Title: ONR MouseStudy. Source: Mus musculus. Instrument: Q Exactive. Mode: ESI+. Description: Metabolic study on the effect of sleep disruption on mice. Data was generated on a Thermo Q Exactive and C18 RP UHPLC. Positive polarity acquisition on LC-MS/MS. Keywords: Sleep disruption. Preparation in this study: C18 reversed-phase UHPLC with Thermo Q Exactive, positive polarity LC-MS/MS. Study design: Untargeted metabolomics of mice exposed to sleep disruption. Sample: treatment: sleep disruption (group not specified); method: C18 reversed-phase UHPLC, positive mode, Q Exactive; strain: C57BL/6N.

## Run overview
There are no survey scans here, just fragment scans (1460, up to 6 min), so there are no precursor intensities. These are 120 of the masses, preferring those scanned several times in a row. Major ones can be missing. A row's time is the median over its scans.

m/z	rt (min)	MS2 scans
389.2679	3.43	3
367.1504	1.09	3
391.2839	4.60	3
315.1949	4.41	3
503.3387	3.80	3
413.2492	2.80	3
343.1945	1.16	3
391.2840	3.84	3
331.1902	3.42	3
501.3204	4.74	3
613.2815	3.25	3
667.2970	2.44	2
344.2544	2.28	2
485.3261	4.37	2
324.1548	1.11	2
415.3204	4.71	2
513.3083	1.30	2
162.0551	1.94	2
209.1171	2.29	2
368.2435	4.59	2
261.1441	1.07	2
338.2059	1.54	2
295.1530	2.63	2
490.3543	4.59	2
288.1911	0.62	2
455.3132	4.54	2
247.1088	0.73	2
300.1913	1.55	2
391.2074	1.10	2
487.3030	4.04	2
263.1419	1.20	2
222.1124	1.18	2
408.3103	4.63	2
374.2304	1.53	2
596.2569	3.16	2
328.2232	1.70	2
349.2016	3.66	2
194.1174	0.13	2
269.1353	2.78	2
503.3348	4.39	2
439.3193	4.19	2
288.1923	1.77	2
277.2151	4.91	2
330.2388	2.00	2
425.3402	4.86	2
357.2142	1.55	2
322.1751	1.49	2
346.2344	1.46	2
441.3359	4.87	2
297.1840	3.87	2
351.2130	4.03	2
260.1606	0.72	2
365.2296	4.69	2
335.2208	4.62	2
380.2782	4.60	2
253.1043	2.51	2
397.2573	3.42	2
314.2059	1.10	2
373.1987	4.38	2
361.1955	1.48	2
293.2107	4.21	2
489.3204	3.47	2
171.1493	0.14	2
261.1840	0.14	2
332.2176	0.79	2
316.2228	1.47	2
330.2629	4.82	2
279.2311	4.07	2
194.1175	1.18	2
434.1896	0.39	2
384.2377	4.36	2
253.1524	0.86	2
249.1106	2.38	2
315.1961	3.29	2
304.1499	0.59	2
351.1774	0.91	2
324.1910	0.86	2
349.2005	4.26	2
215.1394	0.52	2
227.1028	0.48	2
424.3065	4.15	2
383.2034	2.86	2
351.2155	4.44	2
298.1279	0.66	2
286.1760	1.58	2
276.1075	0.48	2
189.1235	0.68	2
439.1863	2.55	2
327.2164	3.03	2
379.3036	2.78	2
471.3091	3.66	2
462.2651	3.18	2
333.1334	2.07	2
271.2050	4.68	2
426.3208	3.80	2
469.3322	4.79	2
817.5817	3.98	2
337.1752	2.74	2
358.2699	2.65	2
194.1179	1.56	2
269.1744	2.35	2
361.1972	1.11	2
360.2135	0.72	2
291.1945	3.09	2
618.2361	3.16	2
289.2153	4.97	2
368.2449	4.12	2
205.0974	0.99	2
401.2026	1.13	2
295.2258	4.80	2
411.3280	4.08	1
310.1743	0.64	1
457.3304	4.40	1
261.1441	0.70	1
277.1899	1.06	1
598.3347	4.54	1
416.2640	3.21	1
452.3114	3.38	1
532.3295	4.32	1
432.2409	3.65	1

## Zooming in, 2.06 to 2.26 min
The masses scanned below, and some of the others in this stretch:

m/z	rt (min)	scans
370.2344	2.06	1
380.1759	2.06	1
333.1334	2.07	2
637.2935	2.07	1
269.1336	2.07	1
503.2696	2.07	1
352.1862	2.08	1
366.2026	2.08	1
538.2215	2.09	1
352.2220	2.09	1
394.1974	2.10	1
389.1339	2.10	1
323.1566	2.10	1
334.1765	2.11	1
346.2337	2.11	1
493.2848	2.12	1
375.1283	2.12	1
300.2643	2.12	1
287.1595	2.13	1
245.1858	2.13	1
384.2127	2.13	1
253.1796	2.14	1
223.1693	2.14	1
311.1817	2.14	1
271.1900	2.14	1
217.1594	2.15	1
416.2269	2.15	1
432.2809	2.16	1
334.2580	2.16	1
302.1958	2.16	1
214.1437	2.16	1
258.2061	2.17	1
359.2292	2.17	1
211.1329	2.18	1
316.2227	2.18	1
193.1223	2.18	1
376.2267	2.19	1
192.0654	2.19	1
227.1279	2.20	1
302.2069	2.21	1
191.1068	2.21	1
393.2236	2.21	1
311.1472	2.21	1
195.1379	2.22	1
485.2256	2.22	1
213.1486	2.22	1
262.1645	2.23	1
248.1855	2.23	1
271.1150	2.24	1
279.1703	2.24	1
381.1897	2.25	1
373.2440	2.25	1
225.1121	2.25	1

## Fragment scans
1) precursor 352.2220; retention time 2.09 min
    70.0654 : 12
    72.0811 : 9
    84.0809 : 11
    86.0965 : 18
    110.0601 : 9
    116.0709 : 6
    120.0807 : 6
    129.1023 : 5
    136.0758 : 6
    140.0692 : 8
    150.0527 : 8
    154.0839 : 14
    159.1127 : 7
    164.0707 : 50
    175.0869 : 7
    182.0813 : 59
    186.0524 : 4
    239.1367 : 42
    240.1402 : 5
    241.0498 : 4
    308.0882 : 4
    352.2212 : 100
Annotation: Ion formula probably C16H31N3NaO4+. This scan alone may not settle the call. (p = 0.70).
Annotated peaks:
  m/z 70.0654 C4H8N+
  m/z 72.0811 C4H10N+
  m/z 84.0809 C5H10N+
  m/z 86.0965 C5H12N+
  m/z 110.0601 C6H8NO+
  m/z 116.0709 C5H10NO2+
  m/z 120.0807 C8H10N+
  m/z 129.1023 C6H13N2O+
  m/z 136.0758 C8H10NO+
  m/z 140.0692 C5H11NNaO2+
  m/z 150.0527 C6H9NNaO2+
  m/z 154.0839 C6H13NNaO2+
  m/z 159.1127 C7H15N2O2+
  m/z 164.0707 C9H10NO2+
  m/z 175.0869 C10H11N2O+
  m/z 182.0813 C9H12NO3+
  m/z 239.1367 C10H20N2NaO3+
  m/z 352.2212 precursor

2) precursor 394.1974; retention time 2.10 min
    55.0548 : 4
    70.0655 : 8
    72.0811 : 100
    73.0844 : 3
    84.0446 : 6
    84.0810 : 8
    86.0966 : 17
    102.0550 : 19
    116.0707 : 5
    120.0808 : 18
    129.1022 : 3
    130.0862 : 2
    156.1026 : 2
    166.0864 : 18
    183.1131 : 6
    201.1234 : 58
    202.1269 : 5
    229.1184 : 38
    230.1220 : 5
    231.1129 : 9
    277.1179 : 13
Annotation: Likely Val-Glu-Phe, CC(C)C(N)C(=O)NC(CCC(=O)O)C(=O)NC(Cc1ccccc1)C(=O)O or a close isomer (C19H27N3O6, [M+H]+). (p = 0.70). Likely class: Carboxylic acids and derivatives.
Annotated peaks:
  m/z 70.0655 C4H8N+
  m/z 72.0811 C4H10N+
  m/z 84.0446 C4H6NO+
  m/z 84.0810 C5H10N+
  m/z 86.0966 C5H12N+
  m/z 102.0550 C4H8NO2+
  m/z 116.0707 C5H10NO2+
  m/z 120.0808 C8H10N+
  m/z 166.0864 C9H12NO2+
  m/z 183.1131 C9H15N2O2+
  m/z 201.1234 C9H17N2O3+
  m/z 229.1184 C10H17N2O4+
  m/z 231.1129 C13H15N2O2+
  m/z 277.1179 C14H17N2O4+

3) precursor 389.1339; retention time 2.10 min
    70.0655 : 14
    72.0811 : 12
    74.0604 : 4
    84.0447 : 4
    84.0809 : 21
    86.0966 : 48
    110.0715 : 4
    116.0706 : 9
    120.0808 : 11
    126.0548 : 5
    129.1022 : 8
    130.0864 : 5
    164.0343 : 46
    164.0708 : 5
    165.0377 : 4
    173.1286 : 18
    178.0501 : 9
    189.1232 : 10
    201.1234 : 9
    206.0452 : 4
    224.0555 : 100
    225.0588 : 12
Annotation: Likely formula C19H20N2O7 ([M+H]+, ion C19H21N2O7+). (p = 0.85). Likely class: Carboxylic acids and derivatives. This scan alone may not settle the call.
Annotated peaks:
  m/z 70.0655 C4H8N+
  m/z 72.0811 C4H10N+
  m/z 74.0604 C3H8NO+
  m/z 84.0447 C4H6NO+
  m/z 84.0809 C5H10N+
  m/z 86.0966 C5H12N+
  m/z 116.0706 C5H10NO2+
  m/z 120.0808 C8H10N+
  m/z 126.0548 C6H8NO2+
  m/z 129.1022 C6H13N2O+
  m/z 130.0864 C6H12NO2+
  m/z 164.0343 C8H6NO3+
  m/z 164.0708 C9H10NO2+
  m/z 178.0501 C9H8NO3+
  m/z 206.0452 C10H8NO4+
  m/z 224.0555 C10H10NO5+

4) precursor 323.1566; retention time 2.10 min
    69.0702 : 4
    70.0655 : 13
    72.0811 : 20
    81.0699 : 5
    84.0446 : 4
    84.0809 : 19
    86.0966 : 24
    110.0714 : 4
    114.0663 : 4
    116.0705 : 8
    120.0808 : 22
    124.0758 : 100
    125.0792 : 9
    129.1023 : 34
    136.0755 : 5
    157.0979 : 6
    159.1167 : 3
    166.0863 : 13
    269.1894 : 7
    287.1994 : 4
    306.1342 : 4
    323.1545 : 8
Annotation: Fragments with one fitting formula: 120.0808 C8H10N+, 116.0705 C5H10NO2+, 86.0966 C5H12N+, 84.0809 C5H10N+, 81.0699 C6H9+, 72.0811 C4H10N+, 70.0655 C4H8N+. Commonly read as 120.0808 (phenylalanine immonium), 86.0966 (leucine or isoleucine immonium), 84.0809 (lysine or pipecolate immonium), though other structures fit.

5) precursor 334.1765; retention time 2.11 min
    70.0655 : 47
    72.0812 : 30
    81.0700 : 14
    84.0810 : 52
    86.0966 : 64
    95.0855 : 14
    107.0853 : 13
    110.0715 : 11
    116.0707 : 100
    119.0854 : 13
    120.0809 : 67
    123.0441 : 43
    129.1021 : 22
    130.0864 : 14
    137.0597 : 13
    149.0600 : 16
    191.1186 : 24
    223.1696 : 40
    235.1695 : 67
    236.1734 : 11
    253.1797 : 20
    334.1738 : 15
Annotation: [M+H]+ of C17H23N3O4; a weak lead is Ala-Phe-Pro, CC(N)C(=O)NC(Cc1ccccc1)C(=O)N1CCCC1C(=O)O or something close to it. This scan alone may not settle the call. (p = 0.67).
Annotated peaks:
  m/z 70.0655 C4H8N+
  m/z 72.0812 C4H10N+
  m/z 81.0700 C6H9+
  m/z 84.0810 C5H10N+
  m/z 86.0966 C5H12N+
  m/z 95.0855 C7H11+
  m/z 107.0853 C8H11+
  m/z 110.0715 C5H8N3+
  m/z 116.0707 C5H10NO2+
  m/z 119.0854 C9H11+
  m/z 120.0809 C8H10N+
  m/z 123.0441 C7H7O2+
  m/z 129.1021 C6H13N2O+
  m/z 130.0864 C6H12NO2+
  m/z 137.0597 C8H9O2+
  m/z 149.0600 C9H9O2+
  m/z 191.1186 C11H15N2O+
  m/z 223.1696 C14H23O2+
  m/z 235.1695 C15H23O2+
  m/z 334.1738 precursor

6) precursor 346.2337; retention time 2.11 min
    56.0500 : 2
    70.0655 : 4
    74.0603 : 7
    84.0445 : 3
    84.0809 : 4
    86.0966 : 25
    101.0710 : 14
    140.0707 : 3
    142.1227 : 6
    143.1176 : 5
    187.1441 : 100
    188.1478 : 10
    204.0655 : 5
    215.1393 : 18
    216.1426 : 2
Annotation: Likely formula C16H31N3O5 ([M+H]+, ion C16H32N3O5+). (p = 0.97). Likely class: Polypeptides.
Annotated peaks:
  m/z 74.0603 C3H8NO+
  m/z 84.0809 C5H10N+
  m/z 86.0966 C5H12N+
  m/z 101.0710 C4H9N2O+
  m/z 142.1227 C8H16NO+
  m/z 143.1176 C7H15N2O+
  m/z 187.1441 C9H19N2O2+
  m/z 215.1393 C10H19N2O3+
Structure candidates for C16H31N3O5 [M+H]+, most likely first:
  Thr-Ile-Ile, CCC(C)C(NC(=O)C(NC(=O)C(N)C(C)O)C(C)CC)C(=O)O: 0.13
  Thr-Ile-Leu, CCC(C)C(NC(=O)C(N)C(C)O)C(=O)NC(CC(C)C)C(=O)O: 0.07
  Thr-Leu-Ile, CCC(C)C(NC(=O)C(CC(C)C)NC(=O)C(N)C(C)O)C(=O)O: 0.05
  other: 0.75

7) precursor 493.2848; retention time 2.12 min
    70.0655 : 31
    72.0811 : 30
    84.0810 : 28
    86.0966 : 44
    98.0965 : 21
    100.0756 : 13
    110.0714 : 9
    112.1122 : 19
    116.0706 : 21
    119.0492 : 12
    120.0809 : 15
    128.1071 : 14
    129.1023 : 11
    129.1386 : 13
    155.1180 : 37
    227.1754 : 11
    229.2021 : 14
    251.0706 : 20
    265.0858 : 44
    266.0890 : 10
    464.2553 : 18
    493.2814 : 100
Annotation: Ion formula probably C28H37N4O4+. (p = 0.50).
Annotated peaks:
  m/z 70.0655 C4H8N+
  m/z 72.0811 C4H10N+
  m/z 84.0810 C5H10N+
  m/z 86.0966 C5H12N+
  m/z 98.0965 C6H12N+
  m/z 100.0756 C5H10NO+
  m/z 110.0714 C5H8N3+
  m/z 112.1122 C7H14N+
  m/z 116.0706 C5H10NO2+
  m/z 119.0492 C8H7O+
  m/z 120.0809 C8H10N+
  m/z 128.1071 C7H14NO+
  m/z 129.1023 C6H13N2O+
  m/z 129.1386 C7H17N2+
  m/z 155.1180 C8H15N2O+
  m/z 227.1754 C12H23N2O2+
  m/z 229.2021 C11H25N4O+
  m/z 251.0706 C16H11O3+
  m/z 265.0858 C17H13O3+
  m/z 464.2553 C27H34N3O4+
  m/z 493.2814 precursor
Structure candidates for C28H36N4O4 [M+H]+, most likely first:
  O=C1C2c3cc(ccc3OC2c2ccc(O)cc2)C2CC(O)=NCCCN1CCCCNCCCN2: 0.21
  other: 0.79

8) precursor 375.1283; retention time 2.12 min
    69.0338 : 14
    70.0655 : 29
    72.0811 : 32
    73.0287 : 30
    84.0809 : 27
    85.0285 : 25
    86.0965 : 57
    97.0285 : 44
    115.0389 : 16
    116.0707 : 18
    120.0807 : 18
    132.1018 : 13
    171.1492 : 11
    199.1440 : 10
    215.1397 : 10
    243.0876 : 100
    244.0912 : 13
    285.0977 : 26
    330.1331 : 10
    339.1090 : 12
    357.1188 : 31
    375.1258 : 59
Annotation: Losses from the precursor: H2O to 357.1188, 2 H2O to 339.1090, C5H8O4 to 243.0876. Fragments with one fitting formula: 120.0807 C8H10N+, 116.0707 C5H10NO2+, 115.0389 C5H7O3+, 86.0965 C5H12N+, 85.0285 C4H5O2+, 84.0809 C5H10N+, 73.0287 C3H5O2+, 72.0811 C4H10N+, 70.0655 C4H8N+, 69.0338 C4H5O+. Commonly read as 120.0807 (phenylalanine immonium), 86.0965 (leucine or isoleucine immonium), 84.0809 (lysine or pipecolate immonium), though other structures fit. Ranked ion formulas (unconfirmed): C17H19N4O6+, score 0.15.

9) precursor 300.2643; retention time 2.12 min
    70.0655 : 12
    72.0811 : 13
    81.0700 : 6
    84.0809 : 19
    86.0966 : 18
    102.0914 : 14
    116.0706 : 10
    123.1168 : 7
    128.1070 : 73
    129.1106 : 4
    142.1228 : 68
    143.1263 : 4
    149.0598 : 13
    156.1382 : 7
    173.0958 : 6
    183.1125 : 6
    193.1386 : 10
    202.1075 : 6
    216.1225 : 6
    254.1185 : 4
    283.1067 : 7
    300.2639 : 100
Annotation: Ranked ion formulas (unconfirmed): C16H34N3O2+, score 0.88. The first would be C16H33N3O2 as [M+H]+. If C16H34N3O2+: fragments: 156.1382 C9H18NO+, 149.0598 C9H9O2+, 142.1228 C8H16NO+, 128.1070 C7H14NO+, 123.1168 C9H15+, 116.0706 C5H10NO2+, 102.0914 C5H12NO+, 86.0966 C5H12N+, 84.0809 C5H10N+, 81.0700 C6H9+, 72.0811 C4H10N+, 70.0655 C4H8N+.

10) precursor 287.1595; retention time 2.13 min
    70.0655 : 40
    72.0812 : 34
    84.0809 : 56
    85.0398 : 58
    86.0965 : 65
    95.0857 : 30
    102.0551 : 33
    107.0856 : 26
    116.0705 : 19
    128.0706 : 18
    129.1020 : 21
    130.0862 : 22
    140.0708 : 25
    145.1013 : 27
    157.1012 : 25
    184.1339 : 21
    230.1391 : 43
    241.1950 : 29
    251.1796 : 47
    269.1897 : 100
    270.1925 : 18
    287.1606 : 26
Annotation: Ion formula probably C13H23N2O5+. This scan alone may not settle the call. (p = 0.76).
Annotated peaks:
  m/z 70.0655 C4H8N+
  m/z 72.0812 C4H10N+
  m/z 84.0809 C5H10N+
  m/z 85.0398 C3H5N2O+
  m/z 86.0965 C5H12N+
  m/z 95.0857 C7H11+
  m/z 102.0551 C4H8NO2+
  m/z 107.0856 C8H11+
  m/z 116.0705 C5H10NO2+
  m/z 128.0706 C6H10NO2+
  m/z 129.1020 C6H13N2O+
  m/z 130.0862 C6H12NO2+
  m/z 140.0708 C7H10NO2+
  m/z 145.1013 C11H13+
  m/z 157.1012 C12H13+
  m/z 184.1339 C10H18NO2+
  m/z 230.1391 C11H20NO4+
  m/z 287.1606 precursor

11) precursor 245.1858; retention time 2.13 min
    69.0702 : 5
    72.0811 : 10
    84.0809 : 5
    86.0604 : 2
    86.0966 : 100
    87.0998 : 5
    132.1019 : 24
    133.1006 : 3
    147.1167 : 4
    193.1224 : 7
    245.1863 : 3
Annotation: Level 2: H-Leu-Ile-OH | C12H24N2O3 | [M+H]+ | CCC(C)C(NC(=O)C(N)CC(C)C)C(=O)O Isomers are not excluded. Compound class: Organic acids and derivatives > Carboxylic acids and derivatives.
Annotated peaks:
  m/z 69.0702 C5H9+
  m/z 72.0811 C4H10N+
  m/z 84.0809 C5H10N+
  m/z 86.0966 C5H12N+
  m/z 132.1019 C6H14NO2+
  m/z 245.1863 precursor

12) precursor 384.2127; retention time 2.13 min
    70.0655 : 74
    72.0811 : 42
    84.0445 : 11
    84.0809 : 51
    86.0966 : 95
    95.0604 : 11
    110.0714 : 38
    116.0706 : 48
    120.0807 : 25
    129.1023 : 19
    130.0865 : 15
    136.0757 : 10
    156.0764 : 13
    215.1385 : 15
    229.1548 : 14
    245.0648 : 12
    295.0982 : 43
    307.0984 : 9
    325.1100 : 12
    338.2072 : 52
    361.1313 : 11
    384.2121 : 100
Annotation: Likely formula C18H29N3O6 ([M+H]+, ion C18H30N3O6+). (p = 0.86).
Annotated peaks:
  m/z 70.0655 C4H8N+
  m/z 72.0811 C4H10N+
  m/z 84.0445 C4H6NO+
  m/z 84.0809 C5H10N+
  m/z 86.0966 C5H12N+
  m/z 95.0604 C5H7N2+
  m/z 110.0714 C5H8N3+
  m/z 116.0706 C5H10NO2+
  m/z 120.0807 C8H10N+
  m/z 129.1023 C6H13N2O+
  m/z 130.0865 C6H12NO2+
  m/z 136.0757 C8H10NO+
  m/z 156.0764 C6H10N3O2+
  m/z 215.1385 C10H19N2O3+
  m/z 229.1548 C11H21N2O3+
  m/z 245.0648 C8H11N3O6+•
  m/z 338.2072 C17H28N3O4+
  m/z 384.2121 precursor
Structure candidates for C18H29N3O6 [M+H]+, most likely first:
  CCCNC(=O)C1OC1C(=O)NC(C(=O)N1CCCC1C(=O)O)C(C)CC: 0.15
  other: 0.85

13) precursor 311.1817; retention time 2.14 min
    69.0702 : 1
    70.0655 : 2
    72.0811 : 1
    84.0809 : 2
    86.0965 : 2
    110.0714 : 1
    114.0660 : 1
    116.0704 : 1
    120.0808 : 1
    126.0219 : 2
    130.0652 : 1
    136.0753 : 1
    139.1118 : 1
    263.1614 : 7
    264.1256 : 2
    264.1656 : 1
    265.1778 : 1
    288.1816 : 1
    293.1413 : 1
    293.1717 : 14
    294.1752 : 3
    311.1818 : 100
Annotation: Losses from the precursor: H2O to 293.1717. Ranked ion formulas (unconfirmed): C13H23N6O3+, score 0.61; C12H27N2O7+, score 0.28. The first would be C13H22N6O3 as [M+H]+. If C13H23N6O3+: peaks explained: 293.1717 C13H21N6O2+, 265.1778 C12H21N6O+, 263.1614 C12H19N6O+, 139.1118 C9H15O+, 130.0652 C9H8N+, 120.0808 C8H10N+, 116.0704 C5H10NO2+, 114.0660 C4H8N3O+, 110.0714 C5H8N3+, 86.0965 C5H12N+, 84.0809 C5H10N+, 72.0811 C4H10N+, 70.0655 C4H8N+, 69.0702 C5H9+.

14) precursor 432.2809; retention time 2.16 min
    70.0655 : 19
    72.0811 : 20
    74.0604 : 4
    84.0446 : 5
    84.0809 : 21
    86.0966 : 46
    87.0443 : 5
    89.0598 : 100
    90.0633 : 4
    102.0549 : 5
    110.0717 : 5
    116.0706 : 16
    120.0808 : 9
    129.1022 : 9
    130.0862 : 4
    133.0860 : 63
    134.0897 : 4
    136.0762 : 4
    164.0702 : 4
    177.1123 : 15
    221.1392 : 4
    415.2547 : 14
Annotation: The ion is C18H42NO10+. (p = 1.00). Likely class: Organooxygen compounds.
Annotated peaks:
  m/z 87.0443 C4H7O2+
  m/z 89.0598 C4H9O2+
  m/z 164.0702 C9H10NO2+
  m/z 177.1123 C8H17O4+
  m/z 415.2547 C18H39O10+

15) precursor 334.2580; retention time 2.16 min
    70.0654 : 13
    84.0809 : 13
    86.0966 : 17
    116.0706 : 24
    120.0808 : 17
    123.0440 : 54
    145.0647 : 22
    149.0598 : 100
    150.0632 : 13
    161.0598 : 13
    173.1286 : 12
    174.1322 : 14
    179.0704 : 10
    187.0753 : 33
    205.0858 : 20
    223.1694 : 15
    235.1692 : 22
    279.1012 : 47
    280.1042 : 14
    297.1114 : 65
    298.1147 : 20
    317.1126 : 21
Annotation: Ion formula probably C17H36NO5+. (p = 0.54).
Annotated peaks:
  m/z 123.0440 C7H7O2+
  m/z 145.0647 C10H9O+
  m/z 149.0598 C9H9O2+
  m/z 223.1694 C14H23O2+
  m/z 235.1692 C15H23O2+

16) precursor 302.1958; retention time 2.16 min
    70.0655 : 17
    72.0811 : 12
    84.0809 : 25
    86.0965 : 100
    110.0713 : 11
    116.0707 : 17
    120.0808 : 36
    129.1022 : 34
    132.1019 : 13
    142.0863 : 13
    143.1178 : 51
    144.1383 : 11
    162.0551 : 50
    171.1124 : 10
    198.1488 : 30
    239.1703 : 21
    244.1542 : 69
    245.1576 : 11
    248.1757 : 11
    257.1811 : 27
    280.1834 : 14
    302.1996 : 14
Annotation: Ion formula probably C15H28NO5+. This scan alone may not settle the call. (p = 0.72).
Annotated peaks:
  m/z 162.0551 C9H8NO2+
  m/z 198.1488 C11H20NO2+
  m/z 244.1542 C12H22NO4+
  m/z 302.1996 precursor

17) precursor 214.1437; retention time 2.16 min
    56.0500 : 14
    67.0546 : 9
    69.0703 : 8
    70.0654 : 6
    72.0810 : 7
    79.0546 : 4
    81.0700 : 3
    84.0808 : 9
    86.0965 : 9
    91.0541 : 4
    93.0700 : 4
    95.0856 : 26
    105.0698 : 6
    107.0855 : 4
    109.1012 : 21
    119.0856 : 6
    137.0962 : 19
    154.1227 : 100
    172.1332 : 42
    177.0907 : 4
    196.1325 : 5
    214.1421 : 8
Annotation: The ion is C11H20NO3+. (p = 0.99).
Annotated peaks:
  m/z 56.0500 C3H6N+
  m/z 67.0546 C5H7+
  m/z 69.0703 C5H9+
  m/z 70.0654 C4H8N+
  m/z 72.0810 C4H10N+
  m/z 84.0808 C5H10N+
  m/z 86.0965 C5H12N+
  m/z 91.0541 C7H7+
  m/z 93.0700 C7H9+
  m/z 95.0856 C7H11+
  m/z 105.0698 C8H9+
  m/z 109.1012 C8H13+
  m/z 119.0856 C9H11+
  m/z 137.0962 C9H13O+
  m/z 154.1227 C9H16NO+
  m/z 172.1332 C9H18NO2+
  m/z 196.1325 C11H18NO2+
  m/z 214.1421 precursor

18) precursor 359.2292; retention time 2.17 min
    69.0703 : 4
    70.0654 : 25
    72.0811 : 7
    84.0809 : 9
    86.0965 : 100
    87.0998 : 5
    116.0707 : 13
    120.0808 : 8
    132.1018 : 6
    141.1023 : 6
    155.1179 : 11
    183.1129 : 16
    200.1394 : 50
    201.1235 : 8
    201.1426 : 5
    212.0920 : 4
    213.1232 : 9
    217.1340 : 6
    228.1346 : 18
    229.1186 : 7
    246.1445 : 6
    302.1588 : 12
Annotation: [M+H]+ of C16H30N4O5; a weak lead is Leu-Asn-Ile, CCC(C)C(NC(=O)C(CC(N)=O)NC(=O)C(N)CC(C)C)C(=O)O or something close to it. (p = 0.51).
Annotated peaks:
  m/z 69.0703 C5H9+
  m/z 70.0654 C4H8N+
  m/z 72.0811 C4H10N+
  m/z 84.0809 C5H10N+
  m/z 86.0965 C5H12N+
  m/z 116.0707 C5H10NO2+
  m/z 120.0808 C8H10N+
  m/z 132.1018 C6H14NO2+
  m/z 141.1023 C7H13N2O+
  m/z 155.1179 C8H15N2O+
  m/z 183.1129 C9H15N2O2+
  m/z 200.1394 C9H18N3O2+
  m/z 201.1235 C9H17N2O3+
  m/z 212.0920 C10H14NO4+
  m/z 213.1232 C10H17N2O3+
  m/z 217.1340 C13H17N2O+
  m/z 228.1346 C10H18N3O3+
  m/z 229.1186 C10H17N2O4+
  m/z 246.1445 C10H20N3O4+
  m/z 302.1588 C12H22N4O5+•
Structure candidates for C16H30N4O5 [M+H]+, most likely first:
  Leu-Asn-Ile, CCC(C)C(NC(=O)C(CC(N)=O)NC(=O)C(N)CC(C)C)C(=O)O: 0.17
  Ile-Asn-Ile, CCC(C)C(N)C(=O)NC(CC(N)=O)C(=O)NC(C(=O)O)C(C)CC: 0.12
  Ile-Asn-Leu, CCC(C)C(N)C(=O)NC(CC(N)=O)C(=O)NC(CC(C)C)C(=O)O: 0.07
  Leu-Asn-Leu, CC(C)CC(N)C(=O)NC(CC(N)=O)C(=O)NC(CC(C)C)C(=O)O: 0.06
  other: 0.58

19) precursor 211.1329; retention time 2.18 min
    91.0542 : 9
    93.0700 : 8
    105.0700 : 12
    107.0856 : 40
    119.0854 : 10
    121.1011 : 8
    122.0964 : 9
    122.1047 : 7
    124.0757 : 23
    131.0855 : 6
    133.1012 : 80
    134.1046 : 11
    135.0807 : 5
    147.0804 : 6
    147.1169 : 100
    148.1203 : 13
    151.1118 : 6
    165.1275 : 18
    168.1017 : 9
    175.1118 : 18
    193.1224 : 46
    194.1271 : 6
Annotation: A weak lead: FA 12:3;O, C12H18O3, [M+H]+. (p = 0.52).
Annotated peaks:
  m/z 91.0542 C7H7+
  m/z 93.0700 C7H9+
  m/z 105.0700 C8H9+
  m/z 107.0856 C8H11+
  m/z 119.0854 C9H11+
  m/z 131.0855 C10H11+
  m/z 135.0807 C9H11O+
  m/z 147.0804 C10H11O+
  m/z 147.1169 C11H15+
  m/z 151.1118 C10H15O+
  m/z 165.1275 C11H17O+
  m/z 175.1118 C12H15O+
  m/z 193.1224 C12H17O2+

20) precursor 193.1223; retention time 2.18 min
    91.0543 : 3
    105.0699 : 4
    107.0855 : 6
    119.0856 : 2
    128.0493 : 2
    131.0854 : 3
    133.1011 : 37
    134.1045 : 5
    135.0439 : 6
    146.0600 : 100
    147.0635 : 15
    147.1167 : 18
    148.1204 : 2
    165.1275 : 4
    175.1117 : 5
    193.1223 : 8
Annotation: Appears at about the same time as scan 19, and the two masses fit one molecule, C12H18O3, as [M+H]+ there and [M+H-H2O]+ here. The ion is then C12H17O2+.

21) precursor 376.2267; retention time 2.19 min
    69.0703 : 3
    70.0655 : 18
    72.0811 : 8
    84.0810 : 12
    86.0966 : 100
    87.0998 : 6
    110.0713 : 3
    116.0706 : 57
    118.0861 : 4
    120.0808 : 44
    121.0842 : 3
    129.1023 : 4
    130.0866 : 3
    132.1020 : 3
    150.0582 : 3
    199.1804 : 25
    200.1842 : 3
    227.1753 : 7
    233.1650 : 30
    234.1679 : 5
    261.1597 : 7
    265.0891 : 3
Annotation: Fragments with one fitting formula: 120.0808 C8H10N+, 116.0706 C5H10NO2+, 86.0966 C5H12N+, 84.0810 C5H10N+, 72.0811 C4H10N+, 70.0655 C4H8N+. Commonly read as 120.0808 (phenylalanine immonium), 86.0966 (leucine or isoleucine immonium), 70.0655 (proline immonium), though other structures fit. Ranked ion formulas (unconfirmed): C17H34N3O4S+, score 0.15.

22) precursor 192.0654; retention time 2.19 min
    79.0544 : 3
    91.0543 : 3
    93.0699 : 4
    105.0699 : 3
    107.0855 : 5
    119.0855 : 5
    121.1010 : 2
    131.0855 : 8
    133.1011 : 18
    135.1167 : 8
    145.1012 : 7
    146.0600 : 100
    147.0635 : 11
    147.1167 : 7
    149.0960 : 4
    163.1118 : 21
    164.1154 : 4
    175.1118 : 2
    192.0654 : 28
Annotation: Likely formula C10H9NO3 ([M+H]+, ion C10H10NO3+). (p = 0.97).
Annotated peaks:
  m/z 146.0600 C9H8NO+
  m/z 192.0654 precursor
Structure candidates for C10H9NO3 [M+H]+, most likely first:
  5-hydroxyindole-3-acetic acid, O=C(O)Cc1c[nH]c2ccc(O)cc12: 0.42
  (2-oxo-2,3-dihydro-1H-indol-3-yl)acetic acid, O=C(O)CC1C(O)=Nc2ccccc21: 0.12
  other: 0.46

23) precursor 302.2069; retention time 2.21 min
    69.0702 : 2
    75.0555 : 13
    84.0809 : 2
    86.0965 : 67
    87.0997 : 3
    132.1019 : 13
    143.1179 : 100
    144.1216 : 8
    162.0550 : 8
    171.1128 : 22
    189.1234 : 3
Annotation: Likely formula C14H27N3O4 ([M+H]+, ion C14H28N3O4+). (p = 0.99).
Annotated peaks:
  m/z 75.0555 C2H7N2O+
  m/z 86.0965 C5H12N+
  m/z 132.1019 C6H14NO2+
  m/z 143.1179 C7H15N2O+
  m/z 162.0550 C9H8NO2+
  m/z 171.1128 C8H15N2O2+
Structure candidates for C14H27N3O4 [M+H]+, most likely first:
  Gly-Ile-Ile, CCC(C)C(NC(=O)C(NC(=O)CN)C(C)CC)C(=O)O: 0.17
  Gly-Leu-Ile, CCC(C)C(NC(=O)C(CC(C)C)NC(=O)CN)C(=O)O: 0.05
  Gly-Ile-Leu, CCC(C)C(NC(=O)CN)C(=O)NC(CC(C)C)C(=O)O: 0.04
  other: 0.74

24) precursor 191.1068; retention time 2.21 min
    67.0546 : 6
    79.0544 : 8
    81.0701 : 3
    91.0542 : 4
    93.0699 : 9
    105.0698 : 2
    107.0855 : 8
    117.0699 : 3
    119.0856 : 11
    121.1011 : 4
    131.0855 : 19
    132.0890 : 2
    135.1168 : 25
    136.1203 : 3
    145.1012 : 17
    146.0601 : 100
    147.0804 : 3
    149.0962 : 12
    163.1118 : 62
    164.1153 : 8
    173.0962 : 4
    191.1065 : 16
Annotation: The ion is C12H15O2+. (p = 0.99).
Annotated peaks:
  m/z 67.0546 C5H7+
  m/z 79.0544 C6H7+
  m/z 93.0699 C7H9+
  m/z 107.0855 C8H11+
  m/z 119.0856 C9H11+
  m/z 131.0855 C10H11+
  m/z 135.1168 C10H15+
  m/z 145.1012 C11H13+
  m/z 149.0962 C10H13O+
  m/z 163.1118 C11H15O+
  m/z 191.1065 precursor

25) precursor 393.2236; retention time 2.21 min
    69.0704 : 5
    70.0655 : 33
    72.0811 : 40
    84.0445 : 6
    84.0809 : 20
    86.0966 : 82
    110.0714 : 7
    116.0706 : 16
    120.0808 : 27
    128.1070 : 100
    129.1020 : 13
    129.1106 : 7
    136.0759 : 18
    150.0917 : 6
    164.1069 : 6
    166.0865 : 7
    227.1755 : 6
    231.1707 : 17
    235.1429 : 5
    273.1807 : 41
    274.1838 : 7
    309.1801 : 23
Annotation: Likely formula C17H32N2O8 ([M+H]+, ion C17H33N2O8+). This scan alone may not settle the call. (p = 0.71).
Annotated peaks:
  m/z 69.0704 C5H9+
  m/z 70.0655 C4H8N+
  m/z 72.0811 C4H10N+
  m/z 84.0445 C4H6NO+
  m/z 84.0809 C5H10N+
  m/z 86.0966 C5H12N+
  m/z 116.0706 C5H10NO2+
  m/z 120.0808 C8H10N+
  m/z 128.1070 C7H14NO+
  m/z 129.1020 C6H13N2O+
  m/z 136.0759 C8H10NO+
  m/z 150.0917 C9H12NO+
  m/z 164.1069 C10H14NO+
  m/z 166.0865 C9H12NO2+
  m/z 227.1755 C12H23N2O2+
  m/z 231.1707 C11H23N2O3+
  m/z 273.1807 C13H25N2O4+
  m/z 309.1801 C16H25N2O4+

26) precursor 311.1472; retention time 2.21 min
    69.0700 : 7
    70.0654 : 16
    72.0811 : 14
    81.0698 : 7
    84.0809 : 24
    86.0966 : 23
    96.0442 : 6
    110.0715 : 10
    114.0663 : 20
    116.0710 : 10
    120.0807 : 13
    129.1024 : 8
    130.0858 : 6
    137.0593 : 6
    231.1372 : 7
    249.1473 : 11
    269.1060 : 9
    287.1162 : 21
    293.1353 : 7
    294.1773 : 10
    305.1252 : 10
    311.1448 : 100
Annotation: Fragments with one fitting formula: 120.0807 C8H10N+, 116.0710 C5H10NO2+, 86.0966 C5H12N+, 84.0809 C5H10N+, 81.0698 C6H9+, 72.0811 C4H10N+, 70.0654 C4H8N+, 69.0700 C5H9+. Commonly read as 120.0807 (phenylalanine immonium), 86.0966 (leucine or isoleucine immonium), 84.0809 (lysine or pipecolate immonium), though other structures fit.

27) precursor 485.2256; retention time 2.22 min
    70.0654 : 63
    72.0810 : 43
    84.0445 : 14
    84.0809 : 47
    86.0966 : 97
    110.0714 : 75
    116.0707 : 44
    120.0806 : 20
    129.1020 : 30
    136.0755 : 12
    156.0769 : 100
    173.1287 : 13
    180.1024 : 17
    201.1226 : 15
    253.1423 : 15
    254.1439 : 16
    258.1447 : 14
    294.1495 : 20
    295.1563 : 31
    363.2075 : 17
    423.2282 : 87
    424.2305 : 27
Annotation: Fragments with one fitting formula: 120.0806 C8H10N+, 116.0707 C5H10NO2+, 86.0966 C5H12N+, 84.0809 C5H10N+, 84.0445 C4H6NO+, 72.0810 C4H10N+, 70.0654 C4H8N+. Commonly read as 120.0806 (phenylalanine immonium), 86.0966 (leucine or isoleucine immonium), 84.0809 (lysine or pipecolate immonium), though other structures fit.

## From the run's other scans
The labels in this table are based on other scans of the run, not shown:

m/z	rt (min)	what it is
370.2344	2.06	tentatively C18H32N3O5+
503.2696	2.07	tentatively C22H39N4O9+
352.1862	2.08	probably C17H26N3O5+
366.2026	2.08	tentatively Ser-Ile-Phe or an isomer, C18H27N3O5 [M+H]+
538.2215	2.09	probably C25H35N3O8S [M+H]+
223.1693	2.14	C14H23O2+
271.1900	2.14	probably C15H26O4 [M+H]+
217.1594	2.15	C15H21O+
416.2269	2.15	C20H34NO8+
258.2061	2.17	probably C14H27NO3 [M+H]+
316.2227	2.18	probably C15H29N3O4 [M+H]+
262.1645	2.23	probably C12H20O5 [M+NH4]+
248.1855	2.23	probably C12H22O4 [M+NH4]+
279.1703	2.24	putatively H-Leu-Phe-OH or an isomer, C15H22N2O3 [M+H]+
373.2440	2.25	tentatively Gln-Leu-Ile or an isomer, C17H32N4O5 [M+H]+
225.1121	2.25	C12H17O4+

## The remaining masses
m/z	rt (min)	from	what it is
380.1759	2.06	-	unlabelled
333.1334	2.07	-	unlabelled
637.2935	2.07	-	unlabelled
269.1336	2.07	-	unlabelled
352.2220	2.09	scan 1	tentatively C16H31N3NaO4+
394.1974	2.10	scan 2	likely Val-Glu-Phe or an isomer, C19H27N3O6 [M+H]+
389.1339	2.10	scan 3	probably C19H20N2O7 [M+H]+
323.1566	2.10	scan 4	unlabelled
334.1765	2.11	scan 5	tentatively Ala-Phe-Pro or an isomer, C17H23N3O4 [M+H]+
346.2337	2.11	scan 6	probably C16H31N3O5 [M+H]+
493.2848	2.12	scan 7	tentatively C28H37N4O4+
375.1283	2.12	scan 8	unlabelled
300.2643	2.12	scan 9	unlabelled
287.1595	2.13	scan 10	tentatively C13H23N2O5+
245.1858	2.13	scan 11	putatively H-Leu-Ile-OH or an isomer, C12H24N2O3 [M+H]+
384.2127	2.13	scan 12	probably C18H29N3O6 [M+H]+
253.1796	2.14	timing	probably [M+H-H2O]+ of the molecule that gives 271.1900 (C15H26O4)
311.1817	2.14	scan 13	unlabelled
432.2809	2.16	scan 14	C18H42NO10+
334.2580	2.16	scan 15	tentatively C17H36NO5+
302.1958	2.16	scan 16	tentatively C15H28NO5+
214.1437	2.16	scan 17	C11H20NO3+
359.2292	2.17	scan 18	tentatively Leu-Asn-Ile or an isomer, C16H30N4O5 [M+H]+
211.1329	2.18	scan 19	tentatively FA 12:3;O, C12H18O3 [M+H]+
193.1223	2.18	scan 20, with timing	probably [M+H-H2O]+ of the molecule that gives 211.1329 (tentatively FA 12:3;O)
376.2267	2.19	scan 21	unlabelled
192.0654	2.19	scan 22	probably C10H9NO3 [M+H]+
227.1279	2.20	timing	probably [M+H-H2O]+ of the molecule that gives 262.1645 (C12H20O5)
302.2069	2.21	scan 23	probably C14H27N3O4 [M+H]+
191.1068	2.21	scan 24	C12H15O2+
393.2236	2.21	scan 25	probably C17H32N2O8 [M+H]+
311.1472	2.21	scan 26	unlabelled
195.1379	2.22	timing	probably [M+H-2H2O]+ of the molecule that gives 248.1855 (C12H22O4)
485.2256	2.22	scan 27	unlabelled
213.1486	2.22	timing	probably [M+H-H2O]+ of the molecule that gives 248.1855 (C12H22O4)
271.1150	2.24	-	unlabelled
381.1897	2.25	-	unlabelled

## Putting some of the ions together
- At 2.14 min, 2 masses probably come from one molecule, C15H26O4: 271.1900 [M+H]+ and 253.1796 [M+H-H2O]+.
- At 2.18 min, 2 masses probably come from one molecule, tentatively FA 12:3;O (C12H18O3): 211.1329 [M+H]+ and 193.1223 [M+H-H2O]+.
- At 2.23 min, 2 masses probably come from one molecule, C12H20O5: 262.1645 [M+NH4]+ and 227.1279 [M+H-H2O]+.
- At 2.23 min, 3 masses probably come from one molecule, C12H22O4: 248.1855 [M+NH4]+, 213.1486 [M+H-H2O]+ and 195.1379 [M+H-2H2O]+.